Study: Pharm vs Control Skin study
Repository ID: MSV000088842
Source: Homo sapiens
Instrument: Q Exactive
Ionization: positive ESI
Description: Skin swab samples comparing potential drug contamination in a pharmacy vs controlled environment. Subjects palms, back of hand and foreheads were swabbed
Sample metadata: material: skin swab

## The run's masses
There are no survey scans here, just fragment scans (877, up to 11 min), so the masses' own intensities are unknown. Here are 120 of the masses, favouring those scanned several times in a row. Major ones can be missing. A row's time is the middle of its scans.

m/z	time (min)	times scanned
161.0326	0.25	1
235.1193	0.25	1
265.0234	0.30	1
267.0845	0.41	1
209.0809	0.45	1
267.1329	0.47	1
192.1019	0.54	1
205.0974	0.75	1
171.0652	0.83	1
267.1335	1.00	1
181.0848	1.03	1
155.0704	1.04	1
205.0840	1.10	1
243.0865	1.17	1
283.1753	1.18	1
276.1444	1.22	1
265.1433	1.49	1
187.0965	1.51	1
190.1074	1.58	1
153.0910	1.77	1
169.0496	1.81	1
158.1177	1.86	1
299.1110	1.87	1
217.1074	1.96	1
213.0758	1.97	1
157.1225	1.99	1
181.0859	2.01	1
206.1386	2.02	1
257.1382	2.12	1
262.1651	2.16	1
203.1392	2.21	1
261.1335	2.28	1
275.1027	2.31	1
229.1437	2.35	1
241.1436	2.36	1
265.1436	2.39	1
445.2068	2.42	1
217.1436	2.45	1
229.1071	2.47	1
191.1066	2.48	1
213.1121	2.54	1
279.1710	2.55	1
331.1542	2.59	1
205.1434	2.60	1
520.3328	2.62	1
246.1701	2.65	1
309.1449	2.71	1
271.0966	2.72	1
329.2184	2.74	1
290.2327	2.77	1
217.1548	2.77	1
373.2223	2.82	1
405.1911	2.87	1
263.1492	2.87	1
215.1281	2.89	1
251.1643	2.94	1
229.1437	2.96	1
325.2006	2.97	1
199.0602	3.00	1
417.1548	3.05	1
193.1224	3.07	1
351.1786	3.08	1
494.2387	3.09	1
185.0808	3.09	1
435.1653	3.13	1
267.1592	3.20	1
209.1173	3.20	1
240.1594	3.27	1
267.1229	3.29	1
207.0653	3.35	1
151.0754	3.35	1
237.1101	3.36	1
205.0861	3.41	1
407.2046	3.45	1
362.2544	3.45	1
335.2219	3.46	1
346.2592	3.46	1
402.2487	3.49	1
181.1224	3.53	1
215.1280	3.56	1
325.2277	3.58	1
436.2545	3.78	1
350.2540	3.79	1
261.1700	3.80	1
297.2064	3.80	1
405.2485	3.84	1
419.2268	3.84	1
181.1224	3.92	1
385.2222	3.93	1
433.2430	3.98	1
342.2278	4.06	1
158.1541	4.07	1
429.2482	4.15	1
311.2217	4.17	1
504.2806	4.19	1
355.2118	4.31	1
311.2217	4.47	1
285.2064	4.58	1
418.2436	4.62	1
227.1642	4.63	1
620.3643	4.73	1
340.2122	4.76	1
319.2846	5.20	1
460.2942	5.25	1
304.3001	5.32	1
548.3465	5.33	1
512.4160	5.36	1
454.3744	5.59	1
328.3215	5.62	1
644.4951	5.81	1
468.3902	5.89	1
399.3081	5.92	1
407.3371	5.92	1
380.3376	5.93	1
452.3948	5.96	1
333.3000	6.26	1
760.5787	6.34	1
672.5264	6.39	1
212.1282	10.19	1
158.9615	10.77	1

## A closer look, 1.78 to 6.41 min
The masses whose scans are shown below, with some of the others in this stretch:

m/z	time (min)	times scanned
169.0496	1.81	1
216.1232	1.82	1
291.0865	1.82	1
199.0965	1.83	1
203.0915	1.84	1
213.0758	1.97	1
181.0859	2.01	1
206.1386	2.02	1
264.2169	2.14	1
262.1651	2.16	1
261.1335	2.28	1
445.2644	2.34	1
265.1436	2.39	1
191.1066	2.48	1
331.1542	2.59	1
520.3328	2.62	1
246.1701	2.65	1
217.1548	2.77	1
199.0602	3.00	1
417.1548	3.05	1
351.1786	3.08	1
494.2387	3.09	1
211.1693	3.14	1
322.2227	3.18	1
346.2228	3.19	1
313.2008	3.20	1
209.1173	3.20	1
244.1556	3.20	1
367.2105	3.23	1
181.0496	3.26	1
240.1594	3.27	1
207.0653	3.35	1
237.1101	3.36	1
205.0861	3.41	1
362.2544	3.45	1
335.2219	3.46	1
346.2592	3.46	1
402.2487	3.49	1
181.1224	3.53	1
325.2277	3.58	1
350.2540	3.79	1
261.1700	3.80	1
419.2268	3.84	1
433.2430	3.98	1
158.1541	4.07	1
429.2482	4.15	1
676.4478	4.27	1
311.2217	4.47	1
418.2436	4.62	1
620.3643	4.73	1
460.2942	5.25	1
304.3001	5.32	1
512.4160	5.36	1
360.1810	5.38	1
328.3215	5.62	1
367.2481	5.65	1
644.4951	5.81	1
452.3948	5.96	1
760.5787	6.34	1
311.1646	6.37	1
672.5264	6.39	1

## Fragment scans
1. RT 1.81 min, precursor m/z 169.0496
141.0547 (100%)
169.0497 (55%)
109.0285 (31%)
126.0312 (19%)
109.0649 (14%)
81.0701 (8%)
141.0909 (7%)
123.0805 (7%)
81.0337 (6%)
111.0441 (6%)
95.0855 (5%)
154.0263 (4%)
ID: Ion C8H9O4+, likely [M+H]+ of C8H8O4; structure open.
Annotated peaks: 81.0337 = C5H5O+ (C3H4O3 lost); 81.0701 = C6H9+ (C2O4 lost); 109.0285 = C6H5O2+ (C2H4O2 lost); 111.0441 = C6H7O2+ (C2H2O2 lost); 126.0312 = C6H6O3+•; 141.0547 = C7H9O3+ (CO lost); 169.0497 = precursor

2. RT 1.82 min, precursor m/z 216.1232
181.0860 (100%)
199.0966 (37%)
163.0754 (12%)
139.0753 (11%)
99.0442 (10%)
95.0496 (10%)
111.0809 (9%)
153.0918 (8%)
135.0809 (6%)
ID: Ion formula C10H18NO4+; adduct and structure open.
Annotated peaks: 95.0496 = C6H7O+; 99.0442 = C5H7O2+; 111.0809 = C7H11O+; 135.0809 = C9H11O+; 139.0753 = C8H11O2+ (C2H7NO2 lost); 153.0918 = C9H13O2+ (CH5NO2 lost); 163.0754 = C10H11O2+ (2 H2O + NH3 lost); 181.0860 = C10H13O3+ (H2O + NH3 lost); 199.0966 = C10H15O4+ (NH3 lost)

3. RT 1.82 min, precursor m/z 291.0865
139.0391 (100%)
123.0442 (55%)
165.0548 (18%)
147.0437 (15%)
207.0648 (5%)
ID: Neutral formula C15H14O6 ([M+H]+); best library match epicatechin, SMILES Oc1cc(O)c2c(c1)OC(c1ccc(O)c(O)c1)C(O)C2. Could also be 3`,4,4`,5,7-Pentahydroxyflavan (Oc1cc(O)c2c(c1)OC(c1ccc(O)c(O)c1)CC2O). Belongs to Flavonoids.
Annotated peaks: 123.0442 = C7H7O2+; 139.0391 = C7H7O3+; 147.0437 = C9H7O2+; 165.0548 = C9H9O3+; 207.0648 = C11H11O4+ (C4H4O2 lost)

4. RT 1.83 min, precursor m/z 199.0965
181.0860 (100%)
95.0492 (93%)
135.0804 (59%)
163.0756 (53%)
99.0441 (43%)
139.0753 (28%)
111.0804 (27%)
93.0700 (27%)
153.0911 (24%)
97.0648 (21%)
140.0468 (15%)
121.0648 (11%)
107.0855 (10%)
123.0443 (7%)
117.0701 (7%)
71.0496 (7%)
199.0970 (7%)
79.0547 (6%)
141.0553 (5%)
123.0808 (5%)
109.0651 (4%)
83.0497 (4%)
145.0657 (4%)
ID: Ion formula C10H15O4+; adduct and structure open.
Annotated peaks: 71.0496 = C4H7O+; 79.0547 = C6H7+; 83.0497 = C5H7O+; 93.0700 = C7H9+; 95.0492 = C6H7O+; 97.0648 = C6H9O+; 99.0441 = C5H7O2+; 107.0855 = C8H11+ (C2H4O4 lost); 109.0651 = C7H9O+ (C3H6O3 lost); 111.0804 = C7H11O+ (C3H4O3 lost); 117.0701 = C9H9+; 121.0648 = C8H9O+ (C2H6O3 lost); 123.0443 = C7H7O2+ (C3H8O2 lost); 123.0808 = C8H11O+ (C2H4O3 lost); 135.0804 = C9H11O+ (CH2O2 + H2O lost); 139.0753 = C8H11O2+ (C2H4O2 lost); 140.0468 = C7H8O3+•; 141.0553 = C7H9O3+ (C3H6O lost); 145.0657 = C10H9O+ (3 H2O lost); 153.0911 = C9H13O2+ (CH2O2 lost); 163.0756 = C10H11O2+ (2 H2O lost); 181.0860 = C10H13O3+ (H2O lost); 199.0970 = precursor

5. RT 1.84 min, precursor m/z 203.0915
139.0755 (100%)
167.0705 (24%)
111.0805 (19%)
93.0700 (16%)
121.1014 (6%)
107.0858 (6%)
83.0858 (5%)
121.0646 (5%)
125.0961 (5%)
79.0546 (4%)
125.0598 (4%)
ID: Ion C9H15O5+, likely [M+H]+ of C9H14O5; structure open.
Annotated peaks: 79.0546 = C6H7+; 83.0858 = C6H11+; 93.0700 = C7H9+; 107.0858 = C8H11+ (CH4O5 lost); 111.0805 = C7H11O+ (C2H4O4 lost); 121.0646 = C8H9O+; 125.0598 = C7H9O2+ (C2H6O3 lost); 125.0961 = C8H13O+ (CH2O4 lost); 139.0755 = C8H11O2+ (CH2O2 + H2O lost); 167.0705 = C9H11O3+ (2 H2O lost)

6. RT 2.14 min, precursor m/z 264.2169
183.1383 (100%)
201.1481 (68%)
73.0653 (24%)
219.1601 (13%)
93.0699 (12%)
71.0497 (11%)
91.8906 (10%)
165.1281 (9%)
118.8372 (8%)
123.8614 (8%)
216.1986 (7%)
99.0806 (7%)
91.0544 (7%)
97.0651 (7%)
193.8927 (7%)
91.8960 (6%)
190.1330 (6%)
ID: Ion formula C13H30NO4+; adduct and structure open.
Annotated peaks: 71.0497 = C4H7O+; 73.0653 = C4H9O+; 91.0544 = C7H7+; 93.0699 = C7H9+; 97.0651 = C6H9O+; 99.0806 = C6H11O+; 165.1281 = C11H17O+; 183.1383 = C11H19O2+; 201.1481 = C11H21O3+; 219.1601 = C11H23O4+ (C2H7N lost)

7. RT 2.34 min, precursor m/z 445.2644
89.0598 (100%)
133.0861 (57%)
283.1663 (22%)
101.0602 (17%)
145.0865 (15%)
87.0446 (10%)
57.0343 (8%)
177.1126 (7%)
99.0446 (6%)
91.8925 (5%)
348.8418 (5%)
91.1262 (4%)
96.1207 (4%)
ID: Ion C19H41O11+, likely [M+H]+ of C19H40O11; structure open. Class: Glycerolipids.
Annotated peaks: 57.0343 = C3H5O+; 87.0446 = C4H7O2+; 89.0598 = C4H9O2+; 99.0446 = C5H7O2+; 101.0602 = C5H9O2+; 133.0861 = C6H13O3+; 145.0865 = C7H13O3+; 177.1126 = C8H17O4+

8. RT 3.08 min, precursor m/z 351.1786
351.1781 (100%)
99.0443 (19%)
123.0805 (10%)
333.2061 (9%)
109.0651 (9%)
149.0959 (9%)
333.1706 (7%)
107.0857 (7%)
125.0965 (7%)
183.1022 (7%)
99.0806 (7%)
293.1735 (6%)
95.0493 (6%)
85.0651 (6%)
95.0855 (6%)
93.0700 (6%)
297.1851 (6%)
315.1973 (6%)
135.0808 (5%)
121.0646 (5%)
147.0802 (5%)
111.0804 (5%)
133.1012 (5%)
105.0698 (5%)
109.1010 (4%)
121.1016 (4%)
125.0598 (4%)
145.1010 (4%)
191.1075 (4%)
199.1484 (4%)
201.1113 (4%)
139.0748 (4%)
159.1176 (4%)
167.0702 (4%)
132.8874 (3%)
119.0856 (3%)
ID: Ion C17H28NaO6+, likely [M+Na]+ of C17H28O6; structure open. This scan alone may not settle the call.
Annotated peaks: 85.0651 = C5H9O+; 93.0700 = C7H9+; 95.0493 = C6H7O+; 95.0855 = C7H11+; 99.0443 = C5H7O2+; 99.0806 = C6H11O+; 105.0698 = C8H9+; 107.0857 = C8H11+; 109.0651 = C7H9O+; 109.1010 = C8H13+; 111.0804 = C7H11O+; 119.0856 = C9H11+; 121.0646 = C8H9O+; 121.1016 = C9H13+; 123.0805 = C8H11O+; 125.0598 = C7H9O2+; 125.0965 = C8H13O+; 133.1012 = C10H13+; 135.0808 = C9H11O+; 139.0748 = C8H11O2+; 145.1010 = C11H13+; 147.0802 = C10H11O+; 149.0959 = C10H13O+; 159.1176 = C12H15+; 167.0702 = C9H11O3+; 183.1022 = C10H15O3+; 191.1075 = C12H15O2+; 199.1484 = C15H19+; 293.1735 = C15H26NaO4+ (C2H2O2 lost); 351.1781 = precursor

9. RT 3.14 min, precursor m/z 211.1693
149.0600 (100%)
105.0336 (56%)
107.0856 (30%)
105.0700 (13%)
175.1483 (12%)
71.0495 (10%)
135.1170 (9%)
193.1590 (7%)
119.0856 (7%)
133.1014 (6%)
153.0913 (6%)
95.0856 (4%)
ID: Ion C13H23O2+, likely [M+H]+ of C13H22O2; structure open.

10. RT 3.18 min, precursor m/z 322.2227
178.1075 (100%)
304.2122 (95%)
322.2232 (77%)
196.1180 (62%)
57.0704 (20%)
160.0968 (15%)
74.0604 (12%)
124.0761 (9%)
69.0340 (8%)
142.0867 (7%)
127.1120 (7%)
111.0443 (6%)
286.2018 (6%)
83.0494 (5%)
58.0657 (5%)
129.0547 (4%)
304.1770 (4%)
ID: Ion C15H32NO6+, likely [M+H]+ of C15H31NO6; structure open. Class: Fatty Acyls.
Annotated peaks: 57.0704 = C4H9+; 58.0657 = C3H8N+; 69.0340 = C4H5O+; 74.0604 = C3H8NO+; 83.0494 = C5H7O+; 111.0443 = C6H7O2+; 124.0761 = C7H10NO+; 127.1120 = C8H15O+; 129.0547 = C6H9O3+; 142.0867 = C7H12NO2+; 160.0968 = C7H14NO3+; 178.1075 = C7H16NO4+; 196.1180 = C7H18NO5+; 286.2018 = C15H28NO4+ (2 H2O lost); 304.2122 = C15H30NO5+ (H2O lost); 322.2232 = precursor
Possible structures for C15H31NO6 [M+H]+ (probability): CCCCCCCC(=O)N(C)CC(O)C(O)C(O)C(O)CO 0.44; not listed 0.56

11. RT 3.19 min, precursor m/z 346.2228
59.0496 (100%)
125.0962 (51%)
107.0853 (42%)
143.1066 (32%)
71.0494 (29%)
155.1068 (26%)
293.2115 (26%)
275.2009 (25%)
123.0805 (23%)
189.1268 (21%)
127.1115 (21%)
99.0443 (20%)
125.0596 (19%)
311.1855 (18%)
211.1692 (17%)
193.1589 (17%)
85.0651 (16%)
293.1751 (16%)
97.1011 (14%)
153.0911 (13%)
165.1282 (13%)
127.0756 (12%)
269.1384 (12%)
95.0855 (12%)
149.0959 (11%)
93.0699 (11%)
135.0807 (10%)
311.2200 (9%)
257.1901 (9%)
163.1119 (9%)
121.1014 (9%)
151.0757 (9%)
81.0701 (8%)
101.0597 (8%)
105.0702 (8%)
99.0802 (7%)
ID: Ion C17H32NO6+, likely [M+NH4]+ of C17H28O6; structure open.
Annotated peaks: 59.0496 = C3H7O+; 71.0494 = C4H7O+; 81.0701 = C6H9+; 85.0651 = C5H9O+; 93.0699 = C7H9+; 95.0855 = C7H11+; 97.1011 = C7H13+; 99.0443 = C5H7O2+; 99.0802 = C6H11O+; 101.0597 = C5H9O2+; 105.0702 = C8H9+; 107.0853 = C8H11+; 121.1014 = C9H13+; 123.0805 = C8H11O+; 125.0596 = C7H9O2+; 125.0962 = C8H13O+; 127.0756 = C7H11O2+; 127.1115 = C8H15O+; 135.0807 = C9H11O+; 143.1066 = C8H15O2+; 149.0959 = C10H13O+; 151.0757 = C9H11O2+; 153.0911 = C9H13O2+; 155.1068 = C9H15O2+; 163.1119 = C11H15O+; 165.1282 = C11H17O+; 189.1268 = C13H17O+; 193.1589 = C13H21O+; 211.1692 = C13H23O2+; 269.1384 = C14H21O5+; 293.1751 = C17H25O4+ (2 H2O + NH3 lost); 311.1855 = C17H27O5+ (H2O + NH3 lost)

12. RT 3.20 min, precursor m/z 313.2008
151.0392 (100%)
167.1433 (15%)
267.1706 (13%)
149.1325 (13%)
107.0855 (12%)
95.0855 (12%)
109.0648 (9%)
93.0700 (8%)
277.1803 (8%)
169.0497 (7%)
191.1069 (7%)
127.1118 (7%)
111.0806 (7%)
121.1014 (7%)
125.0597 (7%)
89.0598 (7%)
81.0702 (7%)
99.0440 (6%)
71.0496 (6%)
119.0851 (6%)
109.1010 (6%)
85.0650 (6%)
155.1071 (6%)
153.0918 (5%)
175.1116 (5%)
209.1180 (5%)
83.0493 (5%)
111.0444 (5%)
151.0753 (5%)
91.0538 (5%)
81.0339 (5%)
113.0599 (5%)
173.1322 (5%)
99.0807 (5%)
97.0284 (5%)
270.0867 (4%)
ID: Ion formula probably C17H29O5+.
Annotated peaks: 71.0496 = C4H7O+; 81.0339 = C5H5O+; 81.0702 = C6H9+; 83.0493 = C5H7O+; 85.0650 = C5H9O+; 91.0538 = C7H7+; 93.0700 = C7H9+; 95.0855 = C7H11+; 97.0284 = C5H5O2+; 99.0440 = C5H7O2+; 99.0807 = C6H11O+; 107.0855 = C8H11+; 109.0648 = C7H9O+; 109.1010 = C8H13+; 111.0444 = C6H7O2+; 111.0806 = C7H11O+; 113.0599 = C6H9O2+; 119.0851 = C9H11+; 121.1014 = C9H13+; 125.0597 = C7H9O2+; 127.1118 = C8H15O+; 149.1325 = C11H17+; 151.0392 = C8H7O3+; 151.0753 = C9H11O2+; 153.0918 = C9H13O2+; 155.1071 = C9H15O2+; 167.1433 = C11H19O+; 169.0497 = C8H9O4+; 209.1180 = C12H17O3+; 277.1803 = C17H25O3+ (2 H2O lost)

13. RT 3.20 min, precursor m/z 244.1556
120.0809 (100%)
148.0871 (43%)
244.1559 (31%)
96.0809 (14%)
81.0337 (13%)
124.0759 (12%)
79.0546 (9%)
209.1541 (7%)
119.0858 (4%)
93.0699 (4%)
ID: Ion formula probably C13H18N5+.
Annotated peaks: 79.0546 = C6H7+; 93.0699 = C7H9+; 96.0809 = C6H10N+; 119.0858 = C9H11+; 120.0809 = C8H10N+; 148.0871 = C8H10N3+ (C5H8N2 lost); 244.1559 = precursor

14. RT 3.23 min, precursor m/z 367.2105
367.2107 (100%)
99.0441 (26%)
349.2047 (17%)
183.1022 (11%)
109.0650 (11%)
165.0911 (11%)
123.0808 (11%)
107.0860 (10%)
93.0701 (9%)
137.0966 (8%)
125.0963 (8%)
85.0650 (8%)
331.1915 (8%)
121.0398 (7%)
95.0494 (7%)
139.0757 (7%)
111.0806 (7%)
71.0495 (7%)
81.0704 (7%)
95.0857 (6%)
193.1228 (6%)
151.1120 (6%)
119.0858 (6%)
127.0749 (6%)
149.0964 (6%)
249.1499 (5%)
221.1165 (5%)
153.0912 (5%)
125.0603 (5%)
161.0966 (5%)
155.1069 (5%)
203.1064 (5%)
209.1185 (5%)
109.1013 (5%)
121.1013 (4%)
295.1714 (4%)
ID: Ion C20H31O6+, likely [M+H]+ of C20H30O6; structure open.
Annotated peaks: 71.0495 = C4H7O+; 81.0704 = C6H9+; 85.0650 = C5H9O+; 93.0701 = C7H9+; 95.0494 = C6H7O+; 95.0857 = C7H11+; 99.0441 = C5H7O2+; 107.0860 = C8H11+; 109.0650 = C7H9O+; 109.1013 = C8H13+; 111.0806 = C7H11O+; 119.0858 = C9H11+; 121.1013 = C9H13+; 123.0808 = C8H11O+; 125.0603 = C7H9O2+; 125.0963 = C8H13O+; 127.0749 = C7H11O2+; 137.0966 = C9H13O+; 139.0757 = C8H11O2+; 149.0964 = C10H13O+; 151.1120 = C10H15O+; 153.0912 = C9H13O2+; 155.1069 = C9H15O2+; 161.0966 = C11H13O+; 165.0911 = C10H13O2+; 183.1022 = C10H15O3+; 193.1228 = C12H17O2+; 203.1064 = C13H15O2+; 221.1165 = C13H17O3+; 331.1915 = C20H27O4+ (2 H2O lost); 367.2107 = precursor

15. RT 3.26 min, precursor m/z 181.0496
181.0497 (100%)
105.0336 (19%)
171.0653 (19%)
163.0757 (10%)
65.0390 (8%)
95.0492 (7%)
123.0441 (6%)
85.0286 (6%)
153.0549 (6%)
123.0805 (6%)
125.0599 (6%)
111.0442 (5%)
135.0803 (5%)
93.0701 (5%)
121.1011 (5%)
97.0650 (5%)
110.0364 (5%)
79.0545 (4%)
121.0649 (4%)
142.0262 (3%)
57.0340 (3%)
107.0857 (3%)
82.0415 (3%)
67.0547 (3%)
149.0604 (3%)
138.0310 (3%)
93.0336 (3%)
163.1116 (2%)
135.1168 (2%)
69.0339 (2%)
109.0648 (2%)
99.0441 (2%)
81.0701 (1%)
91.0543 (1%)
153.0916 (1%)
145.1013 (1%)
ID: [M+H-H2O]+ of C9H10O5; best candidate, uncertain: Syringic acid, COc1cc(C(=O)O)cc(OC)c1O.
Annotated peaks: 57.0340 = C3H5O+; 65.0390 = C5H5+; 67.0547 = C5H7+; 69.0339 = C4H5O+; 79.0545 = C6H7+; 81.0701 = C6H9+ (C3O4 lost); 85.0286 = C4H5O2+ (C5H4O2 lost); 91.0543 = C7H7+ (C2H2O4 lost); 93.0336 = C6H5O+ (C3H4O3 lost); 93.0701 = C7H9+ (C2O4 lost); 95.0492 = C6H7O+ (C3H2O3 lost); 97.0650 = C6H9O+ (C3O3 lost); 99.0441 = C5H7O2+ (C4H2O2 lost); 105.0336 = C7H5O+ (C2H4O3 lost); 109.0648 = C7H9O+ (C2O3 lost); 110.0364 = C6H6O2+•; 111.0442 = C6H7O2+ (C3H2O2 lost); 123.0441 = C7H7O2+ (C2H2O2 lost); 125.0599 = C7H9O2+ (C2O2 lost); 138.0310 = C7H6O3+•; 142.0262 = C6H6O4+•; 153.0549 = C8H9O3+ (CO lost); 181.0497 = precursor
Possible structures for C9H10O5 [M+H-H2O]+ (probability): Syringic acid, COc1cc(C(=O)O)cc(OC)c1O 0.53; 3-Hydroxy-4,5-dimethoxybenzoic acid, COc1cc(C(=O)O)cc(O)c1OC 0.03; not listed 0.44

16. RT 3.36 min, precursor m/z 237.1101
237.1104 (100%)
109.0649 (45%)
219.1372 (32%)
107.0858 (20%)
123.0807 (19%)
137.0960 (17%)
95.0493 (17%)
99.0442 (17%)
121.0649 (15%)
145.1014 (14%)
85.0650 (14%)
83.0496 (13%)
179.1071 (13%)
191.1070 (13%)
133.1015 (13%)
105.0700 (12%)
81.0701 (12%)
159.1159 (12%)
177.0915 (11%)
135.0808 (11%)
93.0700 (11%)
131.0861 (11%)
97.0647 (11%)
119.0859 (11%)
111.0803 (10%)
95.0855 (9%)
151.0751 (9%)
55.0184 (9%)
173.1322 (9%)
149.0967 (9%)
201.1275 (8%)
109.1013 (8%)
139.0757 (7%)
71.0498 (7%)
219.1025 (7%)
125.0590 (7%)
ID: Ion C11H18NaO4+, likely [M+Na]+ of C11H18O4; structure open. This scan alone may not settle the call.
Annotated peaks: 55.0184 = C3H3O+; 71.0498 = C4H7O+; 81.0701 = C6H9+; 83.0496 = C5H7O+; 85.0650 = C5H9O+; 93.0700 = C7H9+; 95.0493 = C6H7O+; 95.0855 = C7H11+; 97.0647 = C6H9O+; 99.0442 = C5H7O2+; 105.0700 = C8H9+; 107.0858 = C8H11+; 109.0649 = C7H9O+; 109.1013 = C8H13+; 111.0803 = C7H11O+; 119.0859 = C9H11+; 121.0649 = C8H9O+; 123.0807 = C8H11O+; 125.0590 = C7H9O2+; 131.0861 = C10H11+; 133.1015 = C10H13+; 135.0808 = C9H11O+; 137.0960 = C9H13O+; 139.0757 = C8H11O2+ (C3H7NaO2 lost); 145.1014 = C11H13+; 149.0967 = C10H13O+; 151.0751 = C9H11O2+; 177.0915 = C11H13O2+; 179.1071 = C11H15O2+; 237.1104 = precursor

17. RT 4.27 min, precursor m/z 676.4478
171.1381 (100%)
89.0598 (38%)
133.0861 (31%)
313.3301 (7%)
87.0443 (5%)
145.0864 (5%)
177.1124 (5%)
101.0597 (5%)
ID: Ion C31H66NO14+, likely [M+NH4]+ of C31H62O14; structure open. Class: Glycerolipids.
Annotated peaks: 87.0443 = C4H7O2+; 89.0598 = C4H9O2+; 101.0597 = C5H9O2+; 133.0861 = C6H13O3+; 145.0864 = C7H13O3+; 171.1381 = C10H19O2+; 177.1124 = C8H17O4+
Possible structures for C31H62O14 [M+NH4]+ (probability): CCCCCCCC(=O)OCCOCCOCCOCCOCCOCCOCC(O)COCCOCCOCCOCCO (in silico) 0.11; CCCCCCCC(=O)OCCOCCOCCOCCOCCOCCOCCOCCOCCOCCOCC(O)CO (in silico) 0.04; CCCCCCCC(=O)OCCOCCOCCOCCOCCOCCOCCOCC(O)COCCOCCOCCO (in silico) 0.03; not listed 0.82

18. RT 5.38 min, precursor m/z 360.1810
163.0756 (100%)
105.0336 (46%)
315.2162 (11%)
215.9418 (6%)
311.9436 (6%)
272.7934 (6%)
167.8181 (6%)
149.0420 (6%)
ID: Ion formula C20H26NO5+; adduct and structure open.
Annotated peaks: 105.0336 = C7H5O+; 163.0756 = C10H11O2+

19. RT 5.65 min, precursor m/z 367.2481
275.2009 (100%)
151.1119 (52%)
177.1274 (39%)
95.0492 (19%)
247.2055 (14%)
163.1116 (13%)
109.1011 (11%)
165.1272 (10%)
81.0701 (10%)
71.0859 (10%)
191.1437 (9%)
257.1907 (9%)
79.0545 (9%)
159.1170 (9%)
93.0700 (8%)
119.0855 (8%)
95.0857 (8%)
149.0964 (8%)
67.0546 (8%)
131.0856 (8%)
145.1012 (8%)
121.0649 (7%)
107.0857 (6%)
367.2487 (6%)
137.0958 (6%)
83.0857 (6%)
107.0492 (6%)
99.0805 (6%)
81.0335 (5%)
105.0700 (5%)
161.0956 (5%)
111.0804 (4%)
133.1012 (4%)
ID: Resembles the [M+H-H2O]+ spectrum of FA 18:2;O3 (m/z 311.2217); the precursor differs by +C3H4O. Ion formula C21H35O5+. The formula is firmer than the structure.
Annotated peaks: 67.0546 = C5H7+; 79.0545 = C6H7+; 81.0701 = C6H9+; 83.0857 = C6H11+; 93.0700 = C7H9+; 95.0492 = C6H7O+; 95.0857 = C7H11+; 105.0700 = C8H9+; 107.0857 = C8H11+; 109.1011 = C8H13+; 111.0804 = C7H11O+; 119.0855 = C9H11+; 131.0856 = C10H11+; 133.1012 = C10H13+; 137.0958 = C9H13O+; 145.1012 = C11H13+; 149.0964 = C10H13O+; 151.1119 = C10H15O+; 159.1170 = C12H15+; 161.0956 = C11H13O+; 163.1116 = C11H15O+; 165.1272 = C11H17O+; 177.1274 = C12H17O+; 191.1437 = C13H19O+; 257.1907 = C18H25O+; 275.2009 = C18H27O2+ (C3H8O3 lost); 367.2487 = precursor

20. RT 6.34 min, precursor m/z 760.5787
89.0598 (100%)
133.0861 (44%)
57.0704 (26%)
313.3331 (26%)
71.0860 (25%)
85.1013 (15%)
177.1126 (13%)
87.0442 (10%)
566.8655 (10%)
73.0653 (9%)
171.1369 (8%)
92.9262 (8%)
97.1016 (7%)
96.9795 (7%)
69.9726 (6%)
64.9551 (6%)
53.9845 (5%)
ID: Ion C38H82NO13+, likely [M+NH4]+ of C38H78O13; structure open. Class: Organooxygen compounds.
Annotated peaks: 57.0704 = C4H9+; 71.0860 = C5H11+; 73.0653 = C4H9O+; 85.1013 = C6H13+; 87.0442 = C4H7O2+; 89.0598 = C4H9O2+; 97.1016 = C7H13+; 133.0861 = C6H13O3+; 177.1126 = C8H17O4+
Possible structures for C38H78O13 [M+NH4]+ (probability): CCCCCCCCCCCCCCOCCOCCOCCOCCOCCOCCOCCOCCOCCOCCOCCOCCO 0.52; not listed 0.48

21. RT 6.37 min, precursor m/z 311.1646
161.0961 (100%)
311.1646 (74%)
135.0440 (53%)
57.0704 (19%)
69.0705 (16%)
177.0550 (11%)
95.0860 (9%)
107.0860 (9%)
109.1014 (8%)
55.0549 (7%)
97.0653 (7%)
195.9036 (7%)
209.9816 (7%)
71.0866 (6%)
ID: Ion formula C20H23O3+; adduct and structure open. Class: Linear 1,3-diarylpropanoids.
Annotated peaks: 55.0549 = C4H7+; 57.0704 = C4H9+; 69.0705 = C5H9+; 71.0866 = C5H11+; 95.0860 = C7H11+; 97.0653 = C6H9O+; 107.0860 = C8H11+; 109.1014 = C8H13+; 135.0440 = C8H7O2+; 161.0961 = C11H13O+; 177.0550 = C10H9O3+; 311.1646 = precursor

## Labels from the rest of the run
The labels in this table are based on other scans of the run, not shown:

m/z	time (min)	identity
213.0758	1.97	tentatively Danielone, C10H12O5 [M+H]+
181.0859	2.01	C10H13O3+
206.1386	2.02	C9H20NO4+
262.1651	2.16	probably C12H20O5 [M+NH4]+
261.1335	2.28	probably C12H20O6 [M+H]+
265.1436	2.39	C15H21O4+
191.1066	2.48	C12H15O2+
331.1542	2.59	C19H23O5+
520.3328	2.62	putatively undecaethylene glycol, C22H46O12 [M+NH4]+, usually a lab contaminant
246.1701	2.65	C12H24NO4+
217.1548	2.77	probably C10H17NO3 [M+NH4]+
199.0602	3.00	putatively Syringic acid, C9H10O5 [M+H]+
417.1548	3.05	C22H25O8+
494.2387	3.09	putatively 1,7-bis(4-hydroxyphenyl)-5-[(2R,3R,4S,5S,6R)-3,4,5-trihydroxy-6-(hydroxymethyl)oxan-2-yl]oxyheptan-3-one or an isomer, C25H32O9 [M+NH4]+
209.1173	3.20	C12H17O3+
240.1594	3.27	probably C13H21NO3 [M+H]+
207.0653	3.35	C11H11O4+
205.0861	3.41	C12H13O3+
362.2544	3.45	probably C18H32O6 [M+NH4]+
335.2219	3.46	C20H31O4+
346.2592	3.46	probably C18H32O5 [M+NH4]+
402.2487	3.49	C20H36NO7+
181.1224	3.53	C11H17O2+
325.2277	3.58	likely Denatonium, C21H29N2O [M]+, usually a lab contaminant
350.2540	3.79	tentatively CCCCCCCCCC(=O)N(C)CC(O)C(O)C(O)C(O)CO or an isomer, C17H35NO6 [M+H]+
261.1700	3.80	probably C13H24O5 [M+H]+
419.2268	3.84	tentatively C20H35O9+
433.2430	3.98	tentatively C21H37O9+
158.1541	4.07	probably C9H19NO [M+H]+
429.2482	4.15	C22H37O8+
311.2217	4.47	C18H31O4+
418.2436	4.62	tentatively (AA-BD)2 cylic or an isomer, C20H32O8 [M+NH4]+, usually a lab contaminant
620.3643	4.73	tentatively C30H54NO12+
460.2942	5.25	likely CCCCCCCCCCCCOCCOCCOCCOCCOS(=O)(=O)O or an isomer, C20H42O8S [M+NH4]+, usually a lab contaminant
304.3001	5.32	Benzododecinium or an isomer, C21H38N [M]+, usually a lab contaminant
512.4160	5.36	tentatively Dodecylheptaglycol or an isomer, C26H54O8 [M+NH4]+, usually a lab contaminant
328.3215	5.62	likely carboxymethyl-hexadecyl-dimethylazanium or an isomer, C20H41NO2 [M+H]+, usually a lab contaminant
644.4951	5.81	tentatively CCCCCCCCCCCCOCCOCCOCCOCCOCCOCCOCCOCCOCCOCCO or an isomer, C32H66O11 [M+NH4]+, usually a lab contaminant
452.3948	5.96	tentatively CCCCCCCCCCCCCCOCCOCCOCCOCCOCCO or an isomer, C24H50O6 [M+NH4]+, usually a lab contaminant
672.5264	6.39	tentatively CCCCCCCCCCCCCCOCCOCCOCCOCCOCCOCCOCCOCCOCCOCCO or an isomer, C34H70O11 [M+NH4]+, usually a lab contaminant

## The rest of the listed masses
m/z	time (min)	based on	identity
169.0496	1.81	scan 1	probably C8H8O4 [M+H]+
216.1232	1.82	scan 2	C10H18NO4+
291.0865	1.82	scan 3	putatively epicatechin or an isomer, C15H14O6 [M+H]+
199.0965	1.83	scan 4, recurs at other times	C10H15O4+ (perhaps background, or a peak's tail)
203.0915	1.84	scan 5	probably C9H14O5 [M+H]+
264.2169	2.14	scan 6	C13H30NO4+
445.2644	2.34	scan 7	probably C19H40O11 [M+H]+
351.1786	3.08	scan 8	probably C17H28O6 [M+Na]+
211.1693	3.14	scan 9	probably C13H22O2 [M+H]+
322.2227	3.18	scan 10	probably C15H31NO6 [M+H]+
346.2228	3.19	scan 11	probably C17H28O6 [M+NH4]+
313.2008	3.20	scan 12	tentatively C17H29O5+
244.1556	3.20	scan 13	tentatively C13H18N5+
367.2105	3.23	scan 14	probably C20H30O6 [M+H]+
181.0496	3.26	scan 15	tentatively Syringic acid, C9H10O5 [M+H-H2O]+
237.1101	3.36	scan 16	probably C11H18O4 [M+Na]+
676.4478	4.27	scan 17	probably C31H62O14 [M+NH4]+
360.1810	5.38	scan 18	C20H26NO5+
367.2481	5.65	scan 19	C21H35O5+
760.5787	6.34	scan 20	probably C38H78O13 [M+NH4]+
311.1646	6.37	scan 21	C20H23O3+